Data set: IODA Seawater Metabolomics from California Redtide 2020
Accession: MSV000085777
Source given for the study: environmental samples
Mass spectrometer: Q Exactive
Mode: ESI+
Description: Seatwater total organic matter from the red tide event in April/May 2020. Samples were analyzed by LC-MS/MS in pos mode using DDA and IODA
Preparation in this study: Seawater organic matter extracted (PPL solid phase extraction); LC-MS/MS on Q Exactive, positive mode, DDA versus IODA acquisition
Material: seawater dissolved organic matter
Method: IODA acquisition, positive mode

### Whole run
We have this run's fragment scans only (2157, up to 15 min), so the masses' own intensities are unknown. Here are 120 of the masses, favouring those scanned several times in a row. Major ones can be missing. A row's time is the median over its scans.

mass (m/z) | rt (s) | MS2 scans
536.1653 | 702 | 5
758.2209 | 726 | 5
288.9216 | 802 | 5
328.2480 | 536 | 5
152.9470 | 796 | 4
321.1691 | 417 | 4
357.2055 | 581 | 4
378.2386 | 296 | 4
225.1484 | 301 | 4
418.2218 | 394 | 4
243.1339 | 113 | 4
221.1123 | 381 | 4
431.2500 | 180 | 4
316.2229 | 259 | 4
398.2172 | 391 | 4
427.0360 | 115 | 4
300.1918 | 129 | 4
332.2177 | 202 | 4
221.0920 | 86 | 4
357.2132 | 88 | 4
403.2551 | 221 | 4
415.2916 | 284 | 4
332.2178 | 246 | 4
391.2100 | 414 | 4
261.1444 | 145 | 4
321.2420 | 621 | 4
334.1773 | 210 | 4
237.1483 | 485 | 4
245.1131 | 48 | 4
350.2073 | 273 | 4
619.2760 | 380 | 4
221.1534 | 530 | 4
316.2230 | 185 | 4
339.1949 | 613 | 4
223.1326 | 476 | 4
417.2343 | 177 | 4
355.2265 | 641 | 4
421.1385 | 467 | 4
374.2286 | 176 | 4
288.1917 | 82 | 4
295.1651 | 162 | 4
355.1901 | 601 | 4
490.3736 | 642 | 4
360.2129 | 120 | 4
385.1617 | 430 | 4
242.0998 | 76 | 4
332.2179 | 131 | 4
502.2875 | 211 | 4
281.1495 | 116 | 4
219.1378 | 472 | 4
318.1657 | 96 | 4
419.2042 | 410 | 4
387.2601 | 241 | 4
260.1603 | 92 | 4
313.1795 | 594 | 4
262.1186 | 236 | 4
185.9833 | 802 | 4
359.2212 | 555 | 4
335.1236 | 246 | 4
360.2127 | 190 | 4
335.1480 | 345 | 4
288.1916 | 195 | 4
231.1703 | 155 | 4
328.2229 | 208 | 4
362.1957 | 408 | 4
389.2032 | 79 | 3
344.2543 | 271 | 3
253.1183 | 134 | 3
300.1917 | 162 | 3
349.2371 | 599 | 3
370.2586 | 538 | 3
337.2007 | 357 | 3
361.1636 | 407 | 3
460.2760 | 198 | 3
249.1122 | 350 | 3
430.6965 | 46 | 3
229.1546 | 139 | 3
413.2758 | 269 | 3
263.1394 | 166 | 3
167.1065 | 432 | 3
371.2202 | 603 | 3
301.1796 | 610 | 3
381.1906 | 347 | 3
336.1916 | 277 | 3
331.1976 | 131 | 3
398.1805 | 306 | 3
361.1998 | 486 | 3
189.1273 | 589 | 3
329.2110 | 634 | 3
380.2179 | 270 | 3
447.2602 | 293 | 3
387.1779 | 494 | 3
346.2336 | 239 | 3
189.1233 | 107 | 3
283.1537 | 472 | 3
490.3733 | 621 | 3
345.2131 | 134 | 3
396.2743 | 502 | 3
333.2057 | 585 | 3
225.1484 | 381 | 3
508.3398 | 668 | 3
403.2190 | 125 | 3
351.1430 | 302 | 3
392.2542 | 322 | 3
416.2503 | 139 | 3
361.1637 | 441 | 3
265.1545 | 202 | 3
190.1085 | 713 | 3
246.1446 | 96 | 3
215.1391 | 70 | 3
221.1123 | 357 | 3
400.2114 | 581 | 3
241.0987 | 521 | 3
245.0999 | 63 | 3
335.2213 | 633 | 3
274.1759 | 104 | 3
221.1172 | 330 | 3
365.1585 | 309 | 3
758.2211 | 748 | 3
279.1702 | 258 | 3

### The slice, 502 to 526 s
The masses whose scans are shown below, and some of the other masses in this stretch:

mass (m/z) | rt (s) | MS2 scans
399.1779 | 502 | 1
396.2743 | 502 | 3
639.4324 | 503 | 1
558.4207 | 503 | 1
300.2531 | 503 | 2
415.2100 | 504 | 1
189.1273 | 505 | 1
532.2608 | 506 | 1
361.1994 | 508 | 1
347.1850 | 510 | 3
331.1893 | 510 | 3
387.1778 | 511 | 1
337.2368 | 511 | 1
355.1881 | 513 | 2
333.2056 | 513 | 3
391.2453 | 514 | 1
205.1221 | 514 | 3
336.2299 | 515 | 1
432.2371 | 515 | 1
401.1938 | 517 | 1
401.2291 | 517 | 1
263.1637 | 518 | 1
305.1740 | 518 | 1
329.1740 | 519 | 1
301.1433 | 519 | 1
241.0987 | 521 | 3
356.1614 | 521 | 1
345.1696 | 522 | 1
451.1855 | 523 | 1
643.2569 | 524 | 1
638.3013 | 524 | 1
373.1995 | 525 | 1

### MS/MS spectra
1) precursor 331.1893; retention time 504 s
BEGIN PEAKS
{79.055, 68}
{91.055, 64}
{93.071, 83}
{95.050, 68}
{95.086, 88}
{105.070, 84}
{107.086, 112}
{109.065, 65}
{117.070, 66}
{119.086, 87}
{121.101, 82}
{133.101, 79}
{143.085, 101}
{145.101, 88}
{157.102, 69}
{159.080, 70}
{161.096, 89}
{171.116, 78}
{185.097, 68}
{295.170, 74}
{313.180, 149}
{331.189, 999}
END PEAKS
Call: Level 3: related to the [M+H]+ ion of 4-Androsten-11beta-ol-3,17-dione, CC12CC(O)C3C(CCC4=CC(=O)CCC43C)C1CCC2=O, with +CO (+27.9949 Da). 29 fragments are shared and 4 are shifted. Formula C20H26O4, [M+H]+. The link is tentative.
Fragment ions:
79.055 C6H7+
91.055 C7H7+
93.071 C7H9+
95.050 C6H7O+
95.086 C7H11+
105.070 C8H9+
107.086 C8H11+
109.065 C7H9O+
117.070 C9H9+
119.086 C9H11+
121.101 C9H13+
133.101 C10H13+
143.085 C11H11+
145.101 C11H13+
157.102 C12H13+
159.080 C11H11O+
161.096 C11H13O+
171.116 C13H15+
185.097 C13H13O+
331.189 C20H27O4+ precursor

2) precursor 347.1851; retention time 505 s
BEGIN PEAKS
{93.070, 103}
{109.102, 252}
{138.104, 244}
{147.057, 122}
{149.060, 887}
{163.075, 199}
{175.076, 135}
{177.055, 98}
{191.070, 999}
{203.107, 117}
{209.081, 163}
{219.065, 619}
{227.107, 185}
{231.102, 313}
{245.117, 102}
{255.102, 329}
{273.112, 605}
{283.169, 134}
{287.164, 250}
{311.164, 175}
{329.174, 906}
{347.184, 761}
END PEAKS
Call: Composition C20H27O5+; not identified further.
Fragment ions:
93.070 C7H9+
109.102 C8H13+
149.060 C9H9O2+
163.075 C10H11O2+
175.076 C11H11O2+
177.055 C10H9O3+
191.070 C11H11O3+
203.107 C13H15O2+
209.081 C11H13O4+
219.065 C12H11O4+
227.107 C15H15O2+
231.102 C14H15O3+
245.117 C15H17O3+
273.112 C16H17O4+ loss of C4H10O
283.169 C19H23O2+ loss of CH2O2 + H2O
287.164 C18H23O3+ loss of C2H4O2
311.164 C20H23O3+ loss of 2 H2O
329.174 C20H25O4+ loss of H2O
347.184 C20H27O5+ precursor

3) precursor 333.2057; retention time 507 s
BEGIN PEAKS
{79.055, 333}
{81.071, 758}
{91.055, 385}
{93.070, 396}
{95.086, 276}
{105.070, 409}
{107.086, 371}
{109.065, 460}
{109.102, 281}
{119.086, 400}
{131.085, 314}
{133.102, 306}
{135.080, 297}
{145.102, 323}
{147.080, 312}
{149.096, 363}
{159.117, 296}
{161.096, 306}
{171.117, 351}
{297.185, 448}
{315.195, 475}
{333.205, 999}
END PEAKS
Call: Composition C20H29O4+; not identified further.
Fragment ions:
79.055 C6H7+
81.071 C6H9+
91.055 C7H7+
93.070 C7H9+
95.086 C7H11+
105.070 C8H9+
107.086 C8H11+
109.065 C7H9O+
109.102 C8H13+
119.086 C9H11+
131.085 C10H11+
133.102 C10H13+
135.080 C9H11O+
145.102 C11H13+
147.080 C10H11O+
149.096 C10H13O+
159.117 C12H15+
161.096 C11H13O+
171.117 C13H15+
297.185 C20H25O2+ loss of 2 H2O
315.195 C20H27O3+ loss of H2O
333.205 C20H29O4+ precursor

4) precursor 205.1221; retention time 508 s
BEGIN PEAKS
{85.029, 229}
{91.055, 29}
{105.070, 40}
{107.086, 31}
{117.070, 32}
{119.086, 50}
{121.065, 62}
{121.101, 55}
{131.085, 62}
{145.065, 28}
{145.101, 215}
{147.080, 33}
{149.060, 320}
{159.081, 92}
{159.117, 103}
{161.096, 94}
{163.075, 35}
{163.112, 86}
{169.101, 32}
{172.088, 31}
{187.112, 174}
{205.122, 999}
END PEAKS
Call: Composition C13H17O2+; not identified further.
Fragment ions:
85.029 C4H5O2+
91.055 C7H7+
105.070 C8H9+
107.086 C8H11+ loss of C5H6O2
117.070 C9H9+ loss of C4H8O2
119.086 C9H11+ loss of C4H6O2
121.065 C8H9O+ loss of C5H8O
121.101 C9H13+ loss of C4H4O2
131.085 C10H11+ loss of C3H6O2
145.065 C10H9O+ loss of C3H8O
145.101 C11H13+ loss of C2H4O2
147.080 C10H11O+ loss of C3H6O
149.060 C9H9O2+ loss of C4H8
159.081 C11H11O+ loss of C2H6O
159.117 C12H15+ loss of CH2O2
161.096 C11H13O+ loss of C2H4O
163.075 C10H11O2+ loss of C3H6
163.112 C11H15O+ loss of C2H2O
169.101 C13H13+ loss of 2 H2O
187.112 C13H15O+ loss of H2O
205.122 C13H17O2+ precursor

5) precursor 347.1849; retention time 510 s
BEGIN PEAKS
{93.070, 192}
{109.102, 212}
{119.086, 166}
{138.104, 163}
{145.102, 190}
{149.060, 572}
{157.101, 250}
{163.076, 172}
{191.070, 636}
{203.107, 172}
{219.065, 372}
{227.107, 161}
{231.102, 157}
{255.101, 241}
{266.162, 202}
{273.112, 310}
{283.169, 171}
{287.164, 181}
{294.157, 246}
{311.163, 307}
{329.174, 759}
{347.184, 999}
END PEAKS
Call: Composition C20H27O5+; not identified further.
Fragment ions:
93.070 C7H9+
109.102 C8H13+
119.086 C9H11+
145.102 C11H13+
149.060 C9H9O2+
157.101 C12H13+
163.076 C10H11O2+
191.070 C11H11O3+
203.107 C13H15O2+
219.065 C12H11O4+
227.107 C15H15O2+
231.102 C14H15O3+
273.112 C16H17O4+ loss of C4H10O
283.169 C19H23O2+ loss of CH2O2 + H2O
287.164 C18H23O3+ loss of C2H4O2
311.163 C20H23O3+ loss of 2 H2O
329.174 C20H25O4+ loss of H2O
347.184 C20H27O5+ precursor

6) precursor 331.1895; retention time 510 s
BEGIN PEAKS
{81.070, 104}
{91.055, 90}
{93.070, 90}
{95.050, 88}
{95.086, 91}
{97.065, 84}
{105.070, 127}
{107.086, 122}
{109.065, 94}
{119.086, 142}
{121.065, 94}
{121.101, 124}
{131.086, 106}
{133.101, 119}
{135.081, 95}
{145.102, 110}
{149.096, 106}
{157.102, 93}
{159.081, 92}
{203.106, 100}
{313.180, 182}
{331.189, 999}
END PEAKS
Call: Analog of 4-Androsten-11beta-ol-3,17-dione (CC12CC(O)C3C(CCC4=CC(=O)CCC43C)C1CCC2=O); mass difference +27.9949, +CO. (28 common, 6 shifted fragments) So [M+H]+ of C20H26O4. The scaffold is a hypothesis.
Fragment ions:
81.070 C6H9+
91.055 C7H7+
93.070 C7H9+
95.050 C6H7O+
95.086 C7H11+
97.065 C6H9O+
105.070 C8H9+
107.086 C8H11+
109.065 C7H9O+
119.086 C9H11+
121.065 C8H9O+
121.101 C9H13+
131.086 C10H11+
133.101 C10H13+
135.081 C9H11O+
145.102 C11H13+
149.096 C10H13O+
157.102 C12H13+
159.081 C11H11O+
331.189 C20H27O4+ precursor

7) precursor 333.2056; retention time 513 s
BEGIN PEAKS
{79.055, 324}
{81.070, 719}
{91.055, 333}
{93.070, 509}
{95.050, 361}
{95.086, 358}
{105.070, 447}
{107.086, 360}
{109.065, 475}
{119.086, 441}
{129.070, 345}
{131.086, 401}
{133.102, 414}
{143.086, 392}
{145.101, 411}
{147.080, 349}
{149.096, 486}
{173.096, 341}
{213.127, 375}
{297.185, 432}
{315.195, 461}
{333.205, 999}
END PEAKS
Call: Composition C20H29O4+; not identified further.
Fragment ions:
79.055 C6H7+
81.070 C6H9+
91.055 C7H7+
93.070 C7H9+
95.050 C6H7O+
95.086 C7H11+
105.070 C8H9+
107.086 C8H11+
109.065 C7H9O+
119.086 C9H11+
129.070 C10H9+
131.086 C10H11+
133.102 C10H13+
143.086 C11H11+
145.101 C11H13+
147.080 C10H11O+
149.096 C10H13O+
173.096 C12H13O+
213.127 C15H17O+
297.185 C20H25O2+ loss of 2 H2O
315.195 C20H27O3+ loss of H2O
333.205 C20H29O4+ precursor

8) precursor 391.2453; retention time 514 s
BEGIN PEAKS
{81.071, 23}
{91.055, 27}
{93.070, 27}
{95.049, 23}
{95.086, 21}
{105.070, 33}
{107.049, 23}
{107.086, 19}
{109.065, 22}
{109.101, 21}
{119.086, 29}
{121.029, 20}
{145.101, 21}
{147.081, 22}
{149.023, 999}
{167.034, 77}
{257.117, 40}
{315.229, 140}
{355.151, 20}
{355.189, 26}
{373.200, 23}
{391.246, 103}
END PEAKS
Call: Ion formula probably C21H36NaO5+.
Fragment ions:
149.023 C8H5O3+
167.034 C8H7O4+
315.229 C19H32NaO2+ loss of C2H4O3
391.246 C21H36NaO5+ precursor

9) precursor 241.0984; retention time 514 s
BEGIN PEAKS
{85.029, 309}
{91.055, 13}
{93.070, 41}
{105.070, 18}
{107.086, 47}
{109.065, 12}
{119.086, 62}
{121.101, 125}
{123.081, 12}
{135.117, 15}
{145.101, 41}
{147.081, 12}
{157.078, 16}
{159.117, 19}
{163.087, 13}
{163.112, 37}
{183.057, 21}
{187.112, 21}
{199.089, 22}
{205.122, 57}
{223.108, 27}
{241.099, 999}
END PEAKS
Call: Formula candidates: C12H18O3P+, score 0.51; C13H18ClO2+, score 0.26. Under C12H18O3P+: peaks explained: 159.117 C12H15+, 145.101 C11H13+, 135.117 C10H15+, 121.101 C9H13+, 119.086 C9H11+, 107.086 C8H11+, 105.070 C8H9+, 93.070 C7H9+, 91.055 C7H7+.

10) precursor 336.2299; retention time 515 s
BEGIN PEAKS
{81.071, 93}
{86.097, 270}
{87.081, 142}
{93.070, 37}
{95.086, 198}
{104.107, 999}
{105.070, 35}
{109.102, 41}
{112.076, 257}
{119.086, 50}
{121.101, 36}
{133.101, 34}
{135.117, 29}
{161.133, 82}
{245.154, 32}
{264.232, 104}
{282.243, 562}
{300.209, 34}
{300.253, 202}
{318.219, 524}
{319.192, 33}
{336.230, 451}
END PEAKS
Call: Neutral losses: H2O to 318.219, HCl to 300.253. Low-mass fragments fit 161.133 C12H17+, 112.076 C6H10NO+, 104.107 C5H14NO+, 95.086 C7H11+, 87.081 C5H11O+, 86.097 C5H12N+.

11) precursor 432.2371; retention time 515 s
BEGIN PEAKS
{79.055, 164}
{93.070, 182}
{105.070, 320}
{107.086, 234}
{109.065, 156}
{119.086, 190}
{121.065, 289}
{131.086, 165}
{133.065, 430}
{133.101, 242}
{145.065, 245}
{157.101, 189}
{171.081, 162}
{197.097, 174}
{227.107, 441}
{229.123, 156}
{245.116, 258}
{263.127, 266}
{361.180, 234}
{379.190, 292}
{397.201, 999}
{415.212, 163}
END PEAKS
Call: Likely formula C24H30O6 ([M+NH4]+, ion C24H34NO6+).
Fragment ions:
79.055 C6H7+
93.070 C7H9+
105.070 C8H9+
107.086 C8H11+
109.065 C7H9O+
119.086 C9H11+
121.065 C8H9O+
131.086 C10H11+
133.065 C9H9O+
133.101 C10H13+
145.065 C10H9O+
157.101 C12H13+
171.081 C12H11O+
197.097 C14H13O+
227.107 C15H15O2+
229.123 C15H17O2+
263.127 C15H19O4+
361.180 C24H25O3+
379.190 C24H27O4+ loss of 2 H2O + NH3
397.201 C24H29O5+ loss of H2O + NH3
415.212 C24H31O6+ loss of NH3

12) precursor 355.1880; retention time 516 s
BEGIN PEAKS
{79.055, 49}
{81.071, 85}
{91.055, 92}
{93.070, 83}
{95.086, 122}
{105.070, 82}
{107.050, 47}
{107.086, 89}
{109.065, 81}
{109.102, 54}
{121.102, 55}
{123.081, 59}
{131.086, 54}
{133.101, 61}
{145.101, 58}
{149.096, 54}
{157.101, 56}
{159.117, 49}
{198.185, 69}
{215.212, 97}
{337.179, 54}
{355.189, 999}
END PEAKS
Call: Likely formula C20H28O4 ([M+Na]+, ion C20H28NaO4+).
Fragment ions:
79.055 C6H7+
81.071 C6H9+
91.055 C7H7+
93.070 C7H9+
95.086 C7H11+
105.070 C8H9+
107.050 C7H7O+
107.086 C8H11+
109.065 C7H9O+
109.102 C8H13+
121.102 C9H13+
123.081 C8H11O+
131.086 C10H11+
133.101 C10H13+
145.101 C11H13+
149.096 C10H13O+
157.101 C12H13+
159.117 C12H15+
355.189 C20H28NaO4+ precursor

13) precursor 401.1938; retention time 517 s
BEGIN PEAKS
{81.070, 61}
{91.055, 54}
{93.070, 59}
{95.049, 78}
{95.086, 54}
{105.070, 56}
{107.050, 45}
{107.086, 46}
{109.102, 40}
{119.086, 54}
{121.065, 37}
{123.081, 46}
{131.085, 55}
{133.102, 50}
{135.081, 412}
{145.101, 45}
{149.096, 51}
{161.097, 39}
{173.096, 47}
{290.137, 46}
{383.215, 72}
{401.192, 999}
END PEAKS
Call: Ion formula probably C21H30NaO6+. Another ion of the same compound would help confirm this.
Fragment ions:
81.070 C6H9+
91.055 C7H7+
93.070 C7H9+
95.049 C6H7O+
95.086 C7H11+
105.070 C8H9+
107.050 C7H7O+
107.086 C8H11+
109.102 C8H13+
119.086 C9H11+
121.065 C8H9O+
123.081 C8H11O+
131.085 C10H11+
133.102 C10H13+
135.081 C9H11O+
145.101 C11H13+
149.096 C10H13O+
161.097 C11H13O+
173.096 C12H13O+
401.192 C21H30NaO6+ precursor

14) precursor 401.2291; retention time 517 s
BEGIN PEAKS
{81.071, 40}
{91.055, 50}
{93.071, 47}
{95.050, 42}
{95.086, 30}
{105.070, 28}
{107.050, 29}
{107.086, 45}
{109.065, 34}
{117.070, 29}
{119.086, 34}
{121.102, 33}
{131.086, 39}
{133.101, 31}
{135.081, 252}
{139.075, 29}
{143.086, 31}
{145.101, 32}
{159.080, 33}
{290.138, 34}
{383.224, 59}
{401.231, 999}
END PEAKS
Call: Likely formula C22H34O5 ([M+Na]+, ion C22H34NaO5+).
Fragment ions:
81.071 C6H9+
91.055 C7H7+
93.071 C7H9+
95.050 C6H7O+
95.086 C7H11+
105.070 C8H9+
107.050 C7H7O+
107.086 C8H11+
109.065 C7H9O+
117.070 C9H9+
119.086 C9H11+
121.102 C9H13+
131.086 C10H11+
133.101 C10H13+
135.081 C9H11O+
139.075 C8H11O2+
143.086 C11H11+
145.101 C11H13+
159.080 C11H11O+
401.231 C22H34NaO5+ precursor

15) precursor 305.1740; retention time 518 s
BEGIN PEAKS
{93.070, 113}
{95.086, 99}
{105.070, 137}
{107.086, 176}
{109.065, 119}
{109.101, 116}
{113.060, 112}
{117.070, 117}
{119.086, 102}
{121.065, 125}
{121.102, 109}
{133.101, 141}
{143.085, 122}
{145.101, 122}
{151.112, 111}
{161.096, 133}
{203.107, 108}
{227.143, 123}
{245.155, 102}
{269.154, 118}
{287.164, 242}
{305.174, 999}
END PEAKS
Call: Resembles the [M+H]+ spectrum of parthenolide (C=C1C(=O)OC2C1CCC(C)=CCCC1(C)OC21, m/z 249.1485); the precursor differs by +C3H4O. (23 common, 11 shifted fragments) Likely C18H24O4, observed as [M+H]+. The scaffold is a hypothesis.
Fragment ions:
93.070 C7H9+
95.086 C7H11+
105.070 C8H9+
107.086 C8H11+
109.065 C7H9O+
109.101 C8H13+
117.070 C9H9+
119.086 C9H11+
121.065 C8H9O+
121.102 C9H13+
133.101 C10H13+
143.085 C11H11+
145.101 C11H13+
151.112 C10H15O+
161.096 C11H13O+
203.107 C13H15O2+
227.143 C16H19O+ loss of C2H6O3
245.155 C16H21O2+ loss of C2H4O2
269.154 C18H21O2+ loss of 2 H2O
287.164 C18H23O3+ loss of H2O
305.174 C18H25O4+ precursor

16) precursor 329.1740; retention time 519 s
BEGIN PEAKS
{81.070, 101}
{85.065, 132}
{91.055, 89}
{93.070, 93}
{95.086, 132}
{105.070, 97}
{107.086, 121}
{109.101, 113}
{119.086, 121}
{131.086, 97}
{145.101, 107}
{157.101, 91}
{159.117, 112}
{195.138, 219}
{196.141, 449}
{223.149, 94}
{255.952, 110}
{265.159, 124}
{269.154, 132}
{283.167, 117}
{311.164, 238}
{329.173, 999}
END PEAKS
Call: Neutral losses: H2O to 311.164, C2H4O2 to 269.154, CH2O2 + H2O to 265.159. Low-mass fragments fit 159.117 C12H15+, 157.101 C12H13+, 145.101 C11H13+, 131.086 C10H11+, 119.086 C9H11+, 109.101 C8H13+, 107.086 C8H11+, 105.070 C8H9+, 95.086 C7H11+, 93.070 C7H9+, 91.055 C7H7+, 85.065 C5H9O+, 81.070 C6H9+.

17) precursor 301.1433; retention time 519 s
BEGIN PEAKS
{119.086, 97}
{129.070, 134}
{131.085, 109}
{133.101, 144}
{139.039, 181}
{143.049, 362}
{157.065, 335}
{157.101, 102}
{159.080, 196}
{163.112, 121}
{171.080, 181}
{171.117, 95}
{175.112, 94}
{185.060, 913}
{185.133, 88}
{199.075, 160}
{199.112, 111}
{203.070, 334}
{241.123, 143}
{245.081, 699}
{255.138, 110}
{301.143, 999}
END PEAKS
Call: Composition C18H21O4+; not identified further.
Fragment ions:
119.086 C9H11+
129.070 C10H9+
131.085 C10H11+
133.101 C10H13+
139.039 C7H7O3+
143.049 C10H7O+
157.065 C11H9O+
157.101 C12H13+
159.080 C11H11O+
163.112 C11H15O+
171.080 C12H11O+
171.117 C13H15+
175.112 C12H15O+
185.060 C12H9O2+
185.133 C14H17+
199.075 C13H11O2+
199.112 C14H15O+
203.070 C12H11O3+ loss of C6H10O
241.123 C16H17O2+ loss of C2H4O2
245.081 C14H13O4+ loss of C4H8
255.138 C17H19O2+ loss of CH2O2
301.143 C18H21O4+ precursor

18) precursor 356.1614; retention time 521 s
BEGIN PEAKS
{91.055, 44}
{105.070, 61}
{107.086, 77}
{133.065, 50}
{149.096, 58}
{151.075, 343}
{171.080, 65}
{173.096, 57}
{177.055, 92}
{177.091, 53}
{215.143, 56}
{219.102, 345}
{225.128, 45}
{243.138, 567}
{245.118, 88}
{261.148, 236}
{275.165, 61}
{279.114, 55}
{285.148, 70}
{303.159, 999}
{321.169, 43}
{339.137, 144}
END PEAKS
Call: Ion formula probably C18H27ClNO4+.
Fragment ions:
91.055 C7H7+
105.070 C8H9+
107.086 C8H11+
133.065 C9H9O+
149.096 C10H13O+
151.075 C9H11O2+
171.080 C12H11O+
173.096 C12H13O+
177.055 C10H9O3+
177.091 C11H13O2+
215.143 C15H19O+
219.102 C13H15O3+
225.128 C16H17O+
243.138 C16H19O2+
245.118 C15H17O3+
261.148 C16H21O3+ loss of C2H6ClNO
275.165 C17H23O3+ loss of CH4ClNO
279.114 C16H20ClO2+ loss of C2H7NO2
339.137 C18H24ClO4+ loss of NH3

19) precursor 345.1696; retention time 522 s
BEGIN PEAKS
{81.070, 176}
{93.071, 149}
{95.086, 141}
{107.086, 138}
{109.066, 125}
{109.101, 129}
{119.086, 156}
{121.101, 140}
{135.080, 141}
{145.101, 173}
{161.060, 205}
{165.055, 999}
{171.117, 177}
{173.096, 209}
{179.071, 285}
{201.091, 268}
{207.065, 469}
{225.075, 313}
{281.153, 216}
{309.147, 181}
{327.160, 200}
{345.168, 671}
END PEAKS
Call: Neutral losses: H2O to 327.160, CH2O2 + H2O to 281.153. Low-mass fragments fit 171.117 C13H15+, 145.101 C11H13+, 135.080 C9H11O+, 121.101 C9H13+, 119.086 C9H11+, 109.101 C8H13+, 107.086 C8H11+, 95.086 C7H11+, 93.071 C7H9+, 81.070 C6H9+.

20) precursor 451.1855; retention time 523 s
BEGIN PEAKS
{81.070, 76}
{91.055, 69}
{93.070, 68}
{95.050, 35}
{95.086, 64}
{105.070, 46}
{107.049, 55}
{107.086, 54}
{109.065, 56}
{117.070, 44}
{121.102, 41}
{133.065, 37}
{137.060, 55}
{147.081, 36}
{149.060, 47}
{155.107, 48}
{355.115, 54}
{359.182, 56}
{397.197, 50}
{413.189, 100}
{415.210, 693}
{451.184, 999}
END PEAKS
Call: Ion formula probably C22H33ClNaO6+.
Fragment ions:
81.070 C6H9+
91.055 C7H7+
93.070 C7H9+
95.050 C6H7O+
95.086 C7H11+
105.070 C8H9+
107.049 C7H7O+
107.086 C8H11+
109.065 C7H9O+
117.070 C9H9+
121.102 C9H13+
133.065 C9H9O+
137.060 C8H9O2+
147.081 C10H11O+
149.060 C9H9O2+
155.107 C9H15O2+
415.210 C22H32NaO6+ loss of HCl
451.184 C22H33ClNaO6+ precursor

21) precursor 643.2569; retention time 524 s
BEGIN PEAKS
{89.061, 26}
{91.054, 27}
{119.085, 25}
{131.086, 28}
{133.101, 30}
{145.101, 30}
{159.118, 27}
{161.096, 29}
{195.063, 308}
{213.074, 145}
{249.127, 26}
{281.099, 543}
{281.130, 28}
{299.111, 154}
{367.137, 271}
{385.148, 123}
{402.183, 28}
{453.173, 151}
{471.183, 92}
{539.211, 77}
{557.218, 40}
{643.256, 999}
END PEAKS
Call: [M+Na]+ of C28H44O15, probably CC(O)CC(=O)OC(C)CC(=O)OC(C)CC(=O)OC(C)CC(=O)OC(C)CC(=O)OC(C)CC(=O)OC(C)CC(=O)O.
Chance of each structure for C28H44O15 [M+Na]+:
CC(O)CC(=O)OC(C)CC(=O)OC(C)CC(=O)OC(C)CC(=O)OC(C)CC(=O)OC(C)CC(=O)OC(C)CC(=O)O: 0.78
other: 0.22
Fragment ions:
89.061 C4H9O2+
91.054 C7H7+
119.085 C9H11+
131.086 C10H11+
133.101 C10H13+
145.101 C11H13+
161.096 C11H13O+
195.063 C8H12NaO4+
213.074 C8H14NaO5+
281.099 C12H18NaO6+
299.111 C12H20NaO7+
367.137 C16H24NaO8+
385.148 C16H26NaO9+
453.173 C20H30NaO10+
471.183 C20H32NaO11+
643.256 C28H44NaO15+ precursor

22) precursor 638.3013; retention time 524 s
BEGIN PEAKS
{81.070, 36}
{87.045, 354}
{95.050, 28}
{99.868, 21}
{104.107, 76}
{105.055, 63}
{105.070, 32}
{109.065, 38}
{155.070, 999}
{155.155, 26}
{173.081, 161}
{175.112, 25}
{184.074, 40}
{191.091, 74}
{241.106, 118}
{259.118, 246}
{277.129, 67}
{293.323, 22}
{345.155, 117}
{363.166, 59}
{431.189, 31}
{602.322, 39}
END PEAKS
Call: Appears at about the same time as scan 21, and together they fit one molecule, C28H44O15, as [M+Na]+ there and [M+NH4]+ here. [M+NH4]+ of C28H44O15, probably CC(O)CC(=O)OC(C)CC(=O)OC(C)CC(=O)OC(C)CC(=O)OC(C)CC(=O)OC(C)CC(=O)OC(C)CC(=O)O.
Chance of each structure for C28H44O15 [M+NH4]+:
CC(O)CC(=O)OC(C)CC(=O)OC(C)CC(=O)OC(C)CC(=O)OC(C)CC(=O)OC(C)CC(=O)OC(C)CC(=O)O: 0.74
other: 0.26
Fragment ions:
87.045 C4H7O2+
105.055 C4H9O3+
155.070 C8H11O3+
173.081 C8H13O4+
191.091 C8H15O5+
259.118 C12H19O6+
277.129 C12H21O7+
345.155 C16H25O8+
363.166 C16H27O9+

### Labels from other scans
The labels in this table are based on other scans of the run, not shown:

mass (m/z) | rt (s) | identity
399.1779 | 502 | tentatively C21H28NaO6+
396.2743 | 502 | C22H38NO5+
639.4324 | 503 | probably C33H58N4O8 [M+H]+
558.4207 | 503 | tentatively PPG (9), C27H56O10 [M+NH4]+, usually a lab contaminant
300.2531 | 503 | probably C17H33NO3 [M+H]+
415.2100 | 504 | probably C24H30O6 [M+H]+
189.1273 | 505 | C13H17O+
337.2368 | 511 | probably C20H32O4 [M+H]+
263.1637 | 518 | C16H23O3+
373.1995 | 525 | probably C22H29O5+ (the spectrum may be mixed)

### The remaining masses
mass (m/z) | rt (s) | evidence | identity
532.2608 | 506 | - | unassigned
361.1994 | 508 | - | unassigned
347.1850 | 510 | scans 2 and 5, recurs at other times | C20H27O5+ (perhaps background, or a peak's tail)
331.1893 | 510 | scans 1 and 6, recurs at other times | probably C20H26O4 [M+H]+ (perhaps background, or a peak's tail)
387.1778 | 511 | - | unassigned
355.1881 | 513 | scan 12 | probably C20H28O4 [M+Na]+
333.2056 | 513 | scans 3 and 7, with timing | probably [M+H]+ of the molecule that gives 355.1881 (C20H28O4)
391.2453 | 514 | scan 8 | tentatively C21H36NaO5+
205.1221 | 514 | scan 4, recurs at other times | C13H17O2+ (perhaps background, or a peak's tail)
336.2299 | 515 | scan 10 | unassigned
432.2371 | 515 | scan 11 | probably C24H30O6 [M+NH4]+
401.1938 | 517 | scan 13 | tentatively C21H30NaO6+
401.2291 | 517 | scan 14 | probably C22H34O5 [M+Na]+
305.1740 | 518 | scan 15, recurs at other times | probably C18H24O4 [M+H]+ (perhaps background, or a peak's tail)
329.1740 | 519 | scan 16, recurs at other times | unassigned (perhaps background, or a peak's tail)
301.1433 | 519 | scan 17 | C18H21O4+
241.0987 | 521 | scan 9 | unassigned
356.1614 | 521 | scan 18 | tentatively C18H27ClNO4+
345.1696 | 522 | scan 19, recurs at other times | unassigned (perhaps background, or a peak's tail)
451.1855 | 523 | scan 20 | tentatively C22H33ClNaO6+
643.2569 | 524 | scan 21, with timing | probably [M+Na]+ of the molecule that gives 638.3013 (C28H44O15), usually a lab contaminant
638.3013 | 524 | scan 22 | likely CC(O)CC(=O)OC(C)CC(=O)OC(C)CC(=O)OC(C)CC(=O)OC(C)CC(=O)OC(C)CC(=O)OC(C)CC(=O)O, C28H44O15 [M+NH4]+, usually a lab contaminant

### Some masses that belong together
- At 513 s, 2 masses probably come from one molecule, C20H28O4: 355.1881 [M+Na]+ and 333.2056 [M+H]+.
- At 524 s, 2 masses probably come from one molecule, likely CC(O)CC(=O)OC(C)CC(=O)OC(C)CC(=O)OC(C)CC(=O)OC(C)CC(=O)OC(C)CC(=O)OC(C)CC(=O)O (C28H44O15), usually a lab contaminant: 638.3013 [M+NH4]+ and 643.2569 [M+Na]+.